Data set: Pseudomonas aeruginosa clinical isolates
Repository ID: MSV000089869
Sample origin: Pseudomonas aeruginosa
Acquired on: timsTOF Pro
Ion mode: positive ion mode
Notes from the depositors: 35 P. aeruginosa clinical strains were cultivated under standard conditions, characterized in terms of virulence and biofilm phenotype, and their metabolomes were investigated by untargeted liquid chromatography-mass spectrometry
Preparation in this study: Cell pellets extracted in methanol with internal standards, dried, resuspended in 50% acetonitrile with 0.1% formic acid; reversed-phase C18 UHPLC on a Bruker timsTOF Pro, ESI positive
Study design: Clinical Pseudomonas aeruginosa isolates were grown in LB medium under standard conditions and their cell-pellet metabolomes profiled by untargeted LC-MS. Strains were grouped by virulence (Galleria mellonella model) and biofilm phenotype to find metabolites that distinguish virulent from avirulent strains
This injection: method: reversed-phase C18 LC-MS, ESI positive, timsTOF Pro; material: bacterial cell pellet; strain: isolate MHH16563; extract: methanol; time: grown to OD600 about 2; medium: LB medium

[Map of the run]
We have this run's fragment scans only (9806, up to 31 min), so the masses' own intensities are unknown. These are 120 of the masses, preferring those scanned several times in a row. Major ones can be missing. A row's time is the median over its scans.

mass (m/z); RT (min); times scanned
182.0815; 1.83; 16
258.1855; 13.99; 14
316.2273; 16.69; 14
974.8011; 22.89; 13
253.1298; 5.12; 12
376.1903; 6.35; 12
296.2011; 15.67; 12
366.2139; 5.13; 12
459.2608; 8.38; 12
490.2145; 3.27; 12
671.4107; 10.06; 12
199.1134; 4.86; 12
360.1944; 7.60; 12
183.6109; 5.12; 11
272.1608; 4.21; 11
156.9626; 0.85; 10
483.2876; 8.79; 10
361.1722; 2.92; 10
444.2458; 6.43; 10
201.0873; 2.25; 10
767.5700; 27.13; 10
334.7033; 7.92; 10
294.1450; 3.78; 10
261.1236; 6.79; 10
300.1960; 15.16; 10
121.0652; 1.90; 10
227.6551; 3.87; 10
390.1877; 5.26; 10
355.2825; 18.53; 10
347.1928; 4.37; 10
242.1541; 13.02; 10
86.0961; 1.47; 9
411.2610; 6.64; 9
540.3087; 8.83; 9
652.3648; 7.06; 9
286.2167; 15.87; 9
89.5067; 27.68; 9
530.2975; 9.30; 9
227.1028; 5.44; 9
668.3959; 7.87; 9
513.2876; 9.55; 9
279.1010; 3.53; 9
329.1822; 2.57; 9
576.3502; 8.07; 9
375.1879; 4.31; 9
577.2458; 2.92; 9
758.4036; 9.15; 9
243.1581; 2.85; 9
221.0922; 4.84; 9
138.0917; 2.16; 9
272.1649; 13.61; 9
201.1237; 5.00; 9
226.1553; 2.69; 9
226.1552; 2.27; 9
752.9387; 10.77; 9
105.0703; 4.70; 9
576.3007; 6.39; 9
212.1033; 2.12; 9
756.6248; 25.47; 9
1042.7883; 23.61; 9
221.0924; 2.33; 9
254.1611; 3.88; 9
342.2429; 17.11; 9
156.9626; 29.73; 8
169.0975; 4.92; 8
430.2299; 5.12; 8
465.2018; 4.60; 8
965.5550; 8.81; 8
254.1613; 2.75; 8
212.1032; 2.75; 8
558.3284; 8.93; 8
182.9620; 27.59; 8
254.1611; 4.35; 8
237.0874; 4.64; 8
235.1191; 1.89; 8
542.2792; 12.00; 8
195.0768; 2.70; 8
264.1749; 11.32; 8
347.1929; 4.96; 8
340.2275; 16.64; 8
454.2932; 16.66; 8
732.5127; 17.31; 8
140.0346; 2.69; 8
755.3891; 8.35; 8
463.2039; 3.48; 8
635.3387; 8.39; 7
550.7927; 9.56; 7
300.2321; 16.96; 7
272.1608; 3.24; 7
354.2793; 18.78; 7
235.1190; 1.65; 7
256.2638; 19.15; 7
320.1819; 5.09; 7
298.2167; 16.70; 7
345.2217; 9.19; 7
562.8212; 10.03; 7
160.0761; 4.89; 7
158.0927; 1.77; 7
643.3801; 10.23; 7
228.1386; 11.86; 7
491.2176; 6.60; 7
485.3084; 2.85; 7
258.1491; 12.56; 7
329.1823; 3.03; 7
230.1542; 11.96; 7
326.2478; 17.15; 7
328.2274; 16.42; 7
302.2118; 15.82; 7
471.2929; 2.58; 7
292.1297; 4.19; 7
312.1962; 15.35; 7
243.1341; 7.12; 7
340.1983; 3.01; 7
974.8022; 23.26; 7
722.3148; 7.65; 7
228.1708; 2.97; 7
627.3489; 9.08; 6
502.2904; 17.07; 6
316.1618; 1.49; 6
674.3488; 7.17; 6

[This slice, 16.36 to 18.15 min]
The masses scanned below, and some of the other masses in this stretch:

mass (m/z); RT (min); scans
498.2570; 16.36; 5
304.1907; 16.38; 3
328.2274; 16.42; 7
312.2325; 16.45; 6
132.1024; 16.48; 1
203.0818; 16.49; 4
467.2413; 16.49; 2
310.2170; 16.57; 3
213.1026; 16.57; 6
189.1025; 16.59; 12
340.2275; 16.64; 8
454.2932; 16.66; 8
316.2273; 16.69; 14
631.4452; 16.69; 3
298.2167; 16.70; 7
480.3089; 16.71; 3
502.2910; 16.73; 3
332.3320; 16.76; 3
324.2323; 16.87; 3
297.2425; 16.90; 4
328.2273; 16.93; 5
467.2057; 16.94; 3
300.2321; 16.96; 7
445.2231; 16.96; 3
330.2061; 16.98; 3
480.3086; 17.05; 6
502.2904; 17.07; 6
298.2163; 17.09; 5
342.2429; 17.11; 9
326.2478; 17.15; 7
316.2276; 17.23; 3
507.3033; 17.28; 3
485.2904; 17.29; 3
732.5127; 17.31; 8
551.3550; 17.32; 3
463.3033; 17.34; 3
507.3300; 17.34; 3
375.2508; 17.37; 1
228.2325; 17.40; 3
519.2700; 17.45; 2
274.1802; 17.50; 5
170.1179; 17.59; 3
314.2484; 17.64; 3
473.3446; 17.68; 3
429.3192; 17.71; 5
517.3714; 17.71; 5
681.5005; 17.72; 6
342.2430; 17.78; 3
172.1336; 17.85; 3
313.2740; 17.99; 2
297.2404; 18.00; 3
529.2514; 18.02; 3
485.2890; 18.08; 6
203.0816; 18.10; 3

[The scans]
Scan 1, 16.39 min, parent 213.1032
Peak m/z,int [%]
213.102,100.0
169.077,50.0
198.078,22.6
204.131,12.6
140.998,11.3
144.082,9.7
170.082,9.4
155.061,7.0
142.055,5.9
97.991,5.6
Composition C13H13N2O+; not identified further. This scan alone may not settle the call.

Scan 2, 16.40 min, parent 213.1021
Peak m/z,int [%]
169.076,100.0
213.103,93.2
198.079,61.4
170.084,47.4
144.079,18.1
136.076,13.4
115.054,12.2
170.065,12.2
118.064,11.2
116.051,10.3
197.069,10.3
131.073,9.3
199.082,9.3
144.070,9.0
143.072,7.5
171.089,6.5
Tentatively Harmine, COc1ccc2c(c1)[nH]c1c(C)nccc12 or a related isomer (C13H12N2O, [M+H]+). This scan alone may not settle the call.
Structure candidates for C13H12N2O [M+H]+, most likely first:
Harmine, COc1ccc2c(c1)[nH]c1c(C)nccc12: 0.35
6-Methoxyharman, COc1ccc2[nH]c3c(C)nccc3c2c1: 0.16
7-methoxy-1-methyl-2H-pyrido[3,4-b]indole, COc1ccc2c3cc[nH]c(C)c-3nc2c1: 0.06
7-methoxy-1-methyl-5H-pyrido[4,3-b]indole, COc1ccc2c(c1)[nH]c1ccnc(C)c12: 0.03
not listed: 0.40
Assigned peaks:
213.103: C13H13N2O+ (precursor)
198.079: C12H10N2O+•
170.084: C11H10N2+•
169.076: C11H9N2+ (C2H4O lost)
136.076: C8H10NO+ (C5H3N lost)
115.054: C9H7+ (C4H6N2O lost)

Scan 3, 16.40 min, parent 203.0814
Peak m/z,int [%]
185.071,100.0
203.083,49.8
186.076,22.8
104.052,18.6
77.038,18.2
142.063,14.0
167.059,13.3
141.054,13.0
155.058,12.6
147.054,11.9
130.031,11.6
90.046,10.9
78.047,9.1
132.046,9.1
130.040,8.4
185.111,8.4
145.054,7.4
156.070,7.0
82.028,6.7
Tentatively Vasicinone, O=c1c2ccccc2nc2n1CCC2O or a related isomer (C11H10N2O2, [M+H]+).
Structure candidates for C11H10N2O2 [M+H]+, most likely first:
Vasicinone, O=c1c2ccccc2nc2n1CCC2O: 0.43
not listed: 0.57
Assigned peaks:
203.083: C11H11N2O2+ (precursor)
185.071: C11H9N2O+ (H2O lost)
132.046: C8H6NO+ (C3H5NO lost)
90.046: C7H6+•
77.038: C6H5+

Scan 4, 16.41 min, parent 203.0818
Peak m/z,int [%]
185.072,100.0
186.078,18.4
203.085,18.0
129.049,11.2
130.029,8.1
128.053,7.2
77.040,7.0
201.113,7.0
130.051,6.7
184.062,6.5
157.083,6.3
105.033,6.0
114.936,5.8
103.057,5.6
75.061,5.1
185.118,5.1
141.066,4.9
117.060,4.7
[M+H]+ of C11H10N2O2, probably Vasicinone, O=c1c2ccccc2nc2n1CCC2O. Class: Diazanaphthalenes. This scan alone may not settle the call.
Structure candidates for C11H10N2O2 [M+H]+, most likely first:
Vasicinone, O=c1c2ccccc2nc2n1CCC2O: 0.82
not listed: 0.18
Assigned peaks:
185.072: C11H9N2O+ (H2O lost)
105.033: C7H5O+ (C4H6N2O lost)

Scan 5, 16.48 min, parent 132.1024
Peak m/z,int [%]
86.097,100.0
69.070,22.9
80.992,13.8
C6H14NO2+; most likely C6H13NO2 as [M+H]+. No structure assigned. Class: Carboxylic acids and derivatives.
Assigned peaks:
86.097: C5H12N+ (CH2O2 lost)
69.070: C5H9+ (CH5NO2 lost)

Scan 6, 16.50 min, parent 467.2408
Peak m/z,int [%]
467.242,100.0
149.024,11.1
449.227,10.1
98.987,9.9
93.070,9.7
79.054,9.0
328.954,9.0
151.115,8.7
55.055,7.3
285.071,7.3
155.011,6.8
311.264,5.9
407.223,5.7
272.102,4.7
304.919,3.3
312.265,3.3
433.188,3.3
Best ion formula, uncertain: C26H36NaO6+.

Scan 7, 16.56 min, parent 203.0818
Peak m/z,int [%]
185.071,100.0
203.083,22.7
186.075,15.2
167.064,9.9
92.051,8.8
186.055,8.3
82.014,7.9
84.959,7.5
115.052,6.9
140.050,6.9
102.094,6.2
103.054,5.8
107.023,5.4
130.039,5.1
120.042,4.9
[M+H]+ of C11H10N2O2, probably Vasicinone, O=c1c2ccccc2nc2n1CCC2O. Class: Diazanaphthalenes. This scan alone may not settle the call.
Structure candidates for C11H10N2O2 [M+H]+, most likely first:
Vasicinone, O=c1c2ccccc2nc2n1CCC2O: 0.81
not listed: 0.19
Assigned peaks:
203.083: C11H11N2O2+ (precursor)
186.055: C11H8NO2+ (NH3 lost)
185.071: C11H9N2O+ (H2O lost)
140.050: C10H6N+ (CH5NO2 lost)
103.054: C8H7+

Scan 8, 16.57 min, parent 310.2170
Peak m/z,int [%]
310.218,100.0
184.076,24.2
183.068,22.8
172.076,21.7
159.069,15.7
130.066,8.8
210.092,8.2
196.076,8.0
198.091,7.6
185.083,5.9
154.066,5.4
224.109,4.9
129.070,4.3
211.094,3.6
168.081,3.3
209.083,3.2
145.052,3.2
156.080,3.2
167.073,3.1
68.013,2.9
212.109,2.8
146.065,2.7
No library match. Candidate ion formulas, none certain: C21H28NO+, score 0.87. Top candidate: [M+H]+ of C21H27NO. Assuming C21H28NO+: fragments: 210.092 C14H12NO+, 198.091 C13H12NO+, 196.076 C13H10NO+, 184.076 C12H10NO+, 172.076 C11H10NO+, 168.081 C12H10N+, 154.066 C11H8N+, 130.066 C9H8N+, 129.070 C10H9+, 68.013 C3H2NO+.

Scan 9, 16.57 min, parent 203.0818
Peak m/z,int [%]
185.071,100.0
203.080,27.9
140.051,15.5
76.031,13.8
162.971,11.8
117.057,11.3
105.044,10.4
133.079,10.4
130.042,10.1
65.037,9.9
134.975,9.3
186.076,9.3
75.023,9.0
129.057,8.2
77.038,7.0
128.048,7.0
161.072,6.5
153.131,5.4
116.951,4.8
C11H11N2O2+; most likely C11H10N2O2 as [M+H]+. No structure assigned.
Structure candidates for C11H10N2O2 [M+H]+, most likely first:
Vasicinone, O=c1c2ccccc2nc2n1CCC2O: 0.43
2-(4-methyl-5-oxo-4H-pyrazol-1-yl)benzaldehyde, CC1C=NN(c2ccccc2C=O)C1=O: 0.04
3-acetyl-2-amino-1H-quinolin-4-one, CC(=O)c1c(N)[nH]c2ccccc2c1=O: 0.03
not listed: 0.50
Assigned peaks:
203.080: C11H11N2O2+ (precursor)
185.071: C11H9N2O+ (H2O lost)
161.072: C9H9N2O+ (C2H2O lost)
130.042: C9H6O+•
117.057: C8H7N+•
105.044: C6H5N2+ (C5H6O2 lost)
77.038: C6H5+
76.031: C6H4+•

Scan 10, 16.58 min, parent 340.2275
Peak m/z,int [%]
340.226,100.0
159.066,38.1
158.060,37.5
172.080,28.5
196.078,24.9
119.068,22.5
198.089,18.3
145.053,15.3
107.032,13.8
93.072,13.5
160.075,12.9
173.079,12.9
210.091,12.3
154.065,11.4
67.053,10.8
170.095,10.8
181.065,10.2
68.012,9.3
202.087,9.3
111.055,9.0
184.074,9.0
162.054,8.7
Composition C22H30NO2+; not identified further.

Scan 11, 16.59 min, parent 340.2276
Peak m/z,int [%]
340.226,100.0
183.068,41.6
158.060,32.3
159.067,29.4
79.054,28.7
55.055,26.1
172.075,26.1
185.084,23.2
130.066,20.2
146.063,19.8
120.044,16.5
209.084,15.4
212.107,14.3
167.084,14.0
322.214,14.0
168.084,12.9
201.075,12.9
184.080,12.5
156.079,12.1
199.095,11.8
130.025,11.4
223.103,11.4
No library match. No confident formula. Fragments with one fitting formula: 79.054 C6H7+, 55.055 C4H7+.

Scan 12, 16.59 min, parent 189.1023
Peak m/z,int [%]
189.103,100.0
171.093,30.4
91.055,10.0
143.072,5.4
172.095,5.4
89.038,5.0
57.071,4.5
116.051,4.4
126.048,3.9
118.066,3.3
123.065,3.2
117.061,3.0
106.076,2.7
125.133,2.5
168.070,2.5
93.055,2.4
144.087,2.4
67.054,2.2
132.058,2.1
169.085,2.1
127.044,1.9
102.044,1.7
C11H13N2O+; most likely C11H12N2O as [M+H]+. No structure assigned.
Assigned peaks:
189.103: C11H13N2O+ (precursor)
171.093: C11H11N2+ (H2O lost)
143.072: C10H9N+•
116.051: C8H6N+ (C3H7NO lost)
89.038: C7H5+
67.054: C5H7+
57.071: C4H9+

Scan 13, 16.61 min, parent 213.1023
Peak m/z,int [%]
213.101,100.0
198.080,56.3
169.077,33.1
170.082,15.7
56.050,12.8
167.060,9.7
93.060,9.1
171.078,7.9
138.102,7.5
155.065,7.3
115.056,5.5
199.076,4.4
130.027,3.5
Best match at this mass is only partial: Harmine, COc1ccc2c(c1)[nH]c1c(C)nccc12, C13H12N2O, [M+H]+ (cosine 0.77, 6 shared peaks). Candidate ion formulas, none certain: C13H13N2O+, score 0.95. Top candidate: [M+H]+ of C13H12N2O. Assuming C13H13N2O+: fragments: 169.077 C11H9N2+, 167.060 C11H7N2+, 56.050 C3H6N+. Precursor loses C2H6O to 167.060.

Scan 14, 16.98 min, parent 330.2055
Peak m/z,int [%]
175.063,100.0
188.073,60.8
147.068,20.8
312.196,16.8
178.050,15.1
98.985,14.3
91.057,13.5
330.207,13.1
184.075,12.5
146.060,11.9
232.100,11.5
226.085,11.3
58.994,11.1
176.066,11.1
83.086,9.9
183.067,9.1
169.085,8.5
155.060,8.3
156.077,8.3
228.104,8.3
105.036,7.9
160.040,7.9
Best ion formula, uncertain: C20H28NO3+.
Assigned peaks:
330.207: C20H28NO3+ (precursor)
312.196: C20H26NO2+ (H2O lost)
184.075: C12H10NO+
178.050: C9H8NO3+
175.063: C10H9NO2+•
169.085: C9H13O3+
160.040: C9H6NO2+
147.068: C9H9NO+•
146.060: C9H8NO+
83.086: C6H11+

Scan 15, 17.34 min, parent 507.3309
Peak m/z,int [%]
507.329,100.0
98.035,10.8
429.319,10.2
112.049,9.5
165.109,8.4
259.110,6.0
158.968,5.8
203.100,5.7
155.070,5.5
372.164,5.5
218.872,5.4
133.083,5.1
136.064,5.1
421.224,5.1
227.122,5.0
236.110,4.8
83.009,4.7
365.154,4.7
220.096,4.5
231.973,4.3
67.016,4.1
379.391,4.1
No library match. No confident formula. Fragments with one fitting formula: 155.070 C8H11O3+, 98.035 C3H4N3O+.

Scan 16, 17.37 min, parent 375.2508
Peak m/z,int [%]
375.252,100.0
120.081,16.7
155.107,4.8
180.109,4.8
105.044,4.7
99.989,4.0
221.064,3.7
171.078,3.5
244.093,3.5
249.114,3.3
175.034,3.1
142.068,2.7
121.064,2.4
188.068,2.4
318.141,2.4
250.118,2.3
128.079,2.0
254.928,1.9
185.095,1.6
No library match. No confident formula. Fragments with one fitting formula: 155.107 C9H15O2+, 120.081 C8H10N+. Often a marker: 120.081 (phenylalanine immonium); isomers are possible.

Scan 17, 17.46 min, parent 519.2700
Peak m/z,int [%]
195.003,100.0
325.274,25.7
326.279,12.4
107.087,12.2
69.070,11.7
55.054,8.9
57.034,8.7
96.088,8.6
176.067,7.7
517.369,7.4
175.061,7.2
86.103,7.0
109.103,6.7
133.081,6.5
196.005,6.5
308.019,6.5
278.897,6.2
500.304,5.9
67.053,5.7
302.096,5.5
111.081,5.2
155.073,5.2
Best ion formula, uncertain: C23H45NaO9P+. Class: Glycerophospholipids.
Assigned peaks:
325.274: C20H37O3+
195.003: C3H9NaO6P+
111.081: C7H11O+
69.070: C5H9+
57.034: C3H5O+
55.054: C4H7+

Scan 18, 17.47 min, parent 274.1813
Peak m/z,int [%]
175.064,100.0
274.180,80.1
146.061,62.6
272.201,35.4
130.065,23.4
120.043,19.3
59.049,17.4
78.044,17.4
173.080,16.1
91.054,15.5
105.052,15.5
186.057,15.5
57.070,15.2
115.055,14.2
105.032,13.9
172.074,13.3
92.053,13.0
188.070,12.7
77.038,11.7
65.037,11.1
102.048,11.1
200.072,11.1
Best ion formula, uncertain: C17H24NO2+.
Structure candidates for C17H23NO2 [M+H]+, most likely first:
3-hydroxy-2-octyl-1H-quinolin-4-one, CCCCCCCCc1nc2ccccc2c(O)c1O (in silico): 0.08
1-hydroxy-2-octylquinolin-4-one, CCCCCCCCc1cc(=O)c2ccccc2n1O: 0.03
not listed: 0.89
Assigned peaks:
274.180: C17H24NO2+ (precursor)
175.064: C10H9NO2+•
146.061: C9H8NO+
130.065: C9H8N+
115.055: C9H7+
102.048: C8H6+•
91.054: C7H7+
77.038: C6H5+
59.049: C3H7O+
57.070: C4H9+

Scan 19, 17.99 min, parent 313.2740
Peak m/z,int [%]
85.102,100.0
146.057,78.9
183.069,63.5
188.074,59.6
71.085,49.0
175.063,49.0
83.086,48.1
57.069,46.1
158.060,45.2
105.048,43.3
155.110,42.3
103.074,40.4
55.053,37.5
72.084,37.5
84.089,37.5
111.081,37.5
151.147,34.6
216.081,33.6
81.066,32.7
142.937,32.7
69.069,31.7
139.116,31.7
Best ion formula, uncertain: C19H37O3+. Some main peaks are unassigned, so the spectrum may be mixed.

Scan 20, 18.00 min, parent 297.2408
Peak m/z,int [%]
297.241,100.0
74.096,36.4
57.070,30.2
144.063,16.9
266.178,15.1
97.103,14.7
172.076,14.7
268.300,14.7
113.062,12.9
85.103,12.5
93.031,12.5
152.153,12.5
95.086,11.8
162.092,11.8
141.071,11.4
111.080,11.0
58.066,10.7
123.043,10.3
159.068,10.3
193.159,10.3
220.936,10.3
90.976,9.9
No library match. No confident formula. Fragments with one fitting formula: 95.086 C7H11+, 74.096 C4H12N+, 57.070 C4H9+.

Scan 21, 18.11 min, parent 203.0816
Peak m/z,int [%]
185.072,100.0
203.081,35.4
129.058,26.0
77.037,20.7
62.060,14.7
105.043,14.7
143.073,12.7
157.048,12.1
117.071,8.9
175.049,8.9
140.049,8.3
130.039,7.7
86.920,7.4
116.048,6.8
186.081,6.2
C11H11N2O2+; most likely C11H10N2O2 as [M+H]+. No structure assigned.
Structure candidates for C11H10N2O2 [M+H]+, most likely first:
Vasicinone, O=c1c2ccccc2nc2n1CCC2O: 0.43
1,3-diaminonaphthalene-2-carboxylic acid, Nc1cc2ccccc2c(N)c1C(=O)O: 0.04
not listed: 0.53
Assigned peaks:
203.081: C11H11N2O2+ (precursor)
185.072: C11H9N2O+ (H2O lost)
143.073: C10H9N+•
140.049: C10H6N+ (CH5NO2 lost)
129.058: C9H7N+•

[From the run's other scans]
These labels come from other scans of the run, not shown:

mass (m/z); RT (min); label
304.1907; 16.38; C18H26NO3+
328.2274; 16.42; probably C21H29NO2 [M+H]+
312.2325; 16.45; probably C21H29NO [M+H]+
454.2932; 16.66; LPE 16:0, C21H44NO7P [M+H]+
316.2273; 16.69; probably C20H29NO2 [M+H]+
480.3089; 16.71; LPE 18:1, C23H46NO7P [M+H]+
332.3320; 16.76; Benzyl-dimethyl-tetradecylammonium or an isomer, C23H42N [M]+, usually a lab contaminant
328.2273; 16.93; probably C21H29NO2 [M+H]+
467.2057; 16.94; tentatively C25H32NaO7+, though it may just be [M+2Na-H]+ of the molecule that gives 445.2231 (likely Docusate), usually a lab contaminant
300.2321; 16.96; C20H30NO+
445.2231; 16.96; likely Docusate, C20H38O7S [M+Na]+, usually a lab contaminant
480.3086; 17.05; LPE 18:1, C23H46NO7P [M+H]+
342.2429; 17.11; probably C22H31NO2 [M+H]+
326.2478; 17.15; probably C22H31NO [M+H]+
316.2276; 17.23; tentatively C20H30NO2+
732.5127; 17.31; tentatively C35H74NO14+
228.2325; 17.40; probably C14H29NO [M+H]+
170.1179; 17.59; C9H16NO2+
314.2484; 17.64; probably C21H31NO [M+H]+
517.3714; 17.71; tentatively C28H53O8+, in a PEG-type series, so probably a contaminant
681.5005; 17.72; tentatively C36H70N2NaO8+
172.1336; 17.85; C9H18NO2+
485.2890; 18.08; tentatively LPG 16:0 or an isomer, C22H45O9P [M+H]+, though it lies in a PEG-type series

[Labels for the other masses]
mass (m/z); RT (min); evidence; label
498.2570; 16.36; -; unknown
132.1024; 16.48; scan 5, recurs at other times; probably C6H13NO2 [M+H]+ (perhaps background, or a peak's tail)
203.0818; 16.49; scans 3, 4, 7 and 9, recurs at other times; likely Vasicinone, C11H10N2O2 [M+H]+ (perhaps background, or a peak's tail)
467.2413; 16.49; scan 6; tentatively C26H36NaO6+
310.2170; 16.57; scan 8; unknown
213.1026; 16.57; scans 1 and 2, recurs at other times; tentatively Harmine or an isomer, C13H12N2O [M+H]+ (perhaps background, or a peak's tail)
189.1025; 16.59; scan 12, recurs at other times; probably C11H12N2O [M+H]+ (perhaps background, or a peak's tail)
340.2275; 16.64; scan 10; probably C22H30NO2+
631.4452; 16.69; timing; probably [2M+H]+ of the molecule that gives 316.2273 (C20H29NO2)
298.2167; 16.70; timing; probably [M+H-H2O]+ of the molecule that gives 316.2273 (C20H29NO2)
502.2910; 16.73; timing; probably [M+Na]+ of the molecule that gives 480.3089 (LPE 18:1)
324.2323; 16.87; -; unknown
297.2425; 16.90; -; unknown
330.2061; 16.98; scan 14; tentatively C20H28NO3+
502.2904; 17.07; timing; probably [M+Na]+ of the molecule that gives 480.3086 (LPE 18:1)
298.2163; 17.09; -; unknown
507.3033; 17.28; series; likely an ethoxylated polymer, one of a series 44.026 Da apart in neutral mass
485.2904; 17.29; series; likely an ethoxylated polymer, one of a series 44.026 Da apart in neutral mass
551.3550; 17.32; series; likely an ethoxylated polymer, one of a series 44.026 Da apart in neutral mass
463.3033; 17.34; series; likely an ethoxylated polymer, one of a series 44.026 Da apart in neutral mass
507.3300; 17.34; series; likely an ethoxylated polymer, one of a series 44.026 Da apart in neutral mass
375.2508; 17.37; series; likely an ethoxylated polymer, one of a series 44.026 Da apart in neutral mass
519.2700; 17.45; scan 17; tentatively C23H45NaO9P+
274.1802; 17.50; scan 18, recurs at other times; tentatively C17H24NO2+ (perhaps background, or a peak's tail)
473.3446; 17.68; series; likely an ethoxylated polymer, one of a series 44.026 Da apart in neutral mass
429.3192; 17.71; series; likely an ethoxylated polymer, one of a series 44.026 Da apart in neutral mass
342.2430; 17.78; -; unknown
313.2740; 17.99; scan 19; tentatively C19H37O3+ (the spectrum may be mixed)
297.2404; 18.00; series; likely an ethoxylated polymer, one of a series 44.026 Da apart in neutral mass
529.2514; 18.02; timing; probably [M+2Na-H]+ of the molecule that gives 485.2890 (tentatively LPG 16:0 or an isomer), though it lies in a PEG-type series
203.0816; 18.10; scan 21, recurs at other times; probably C11H10N2O2 [M+H]+ (perhaps background, or a peak's tail)

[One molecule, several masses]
- At 16.69 min, 3 masses probably come from one molecule, C20H29NO2: 316.2273 [M+H]+, 298.2167 [M+H-H2O]+ and 631.4452 [2M+H]+.
- At 16.71 min, 2 masses probably come from one molecule, LPE 18:1 (C23H46NO7P): 480.3089 [M+H]+ and 502.2910 [M+Na]+.
- At 17.05 min, 2 masses probably come from one molecule, LPE 18:1 (C23H46NO7P): 480.3086 [M+H]+ and 502.2904 [M+Na]+.
- At 18.08 min, 2 masses probably come from one molecule, tentatively LPG 16:0 or an isomer (C22H45O9P), though it lies in a PEG-type series: 485.2890 [M+H]+ and 529.2514 [M+2Na-H]+.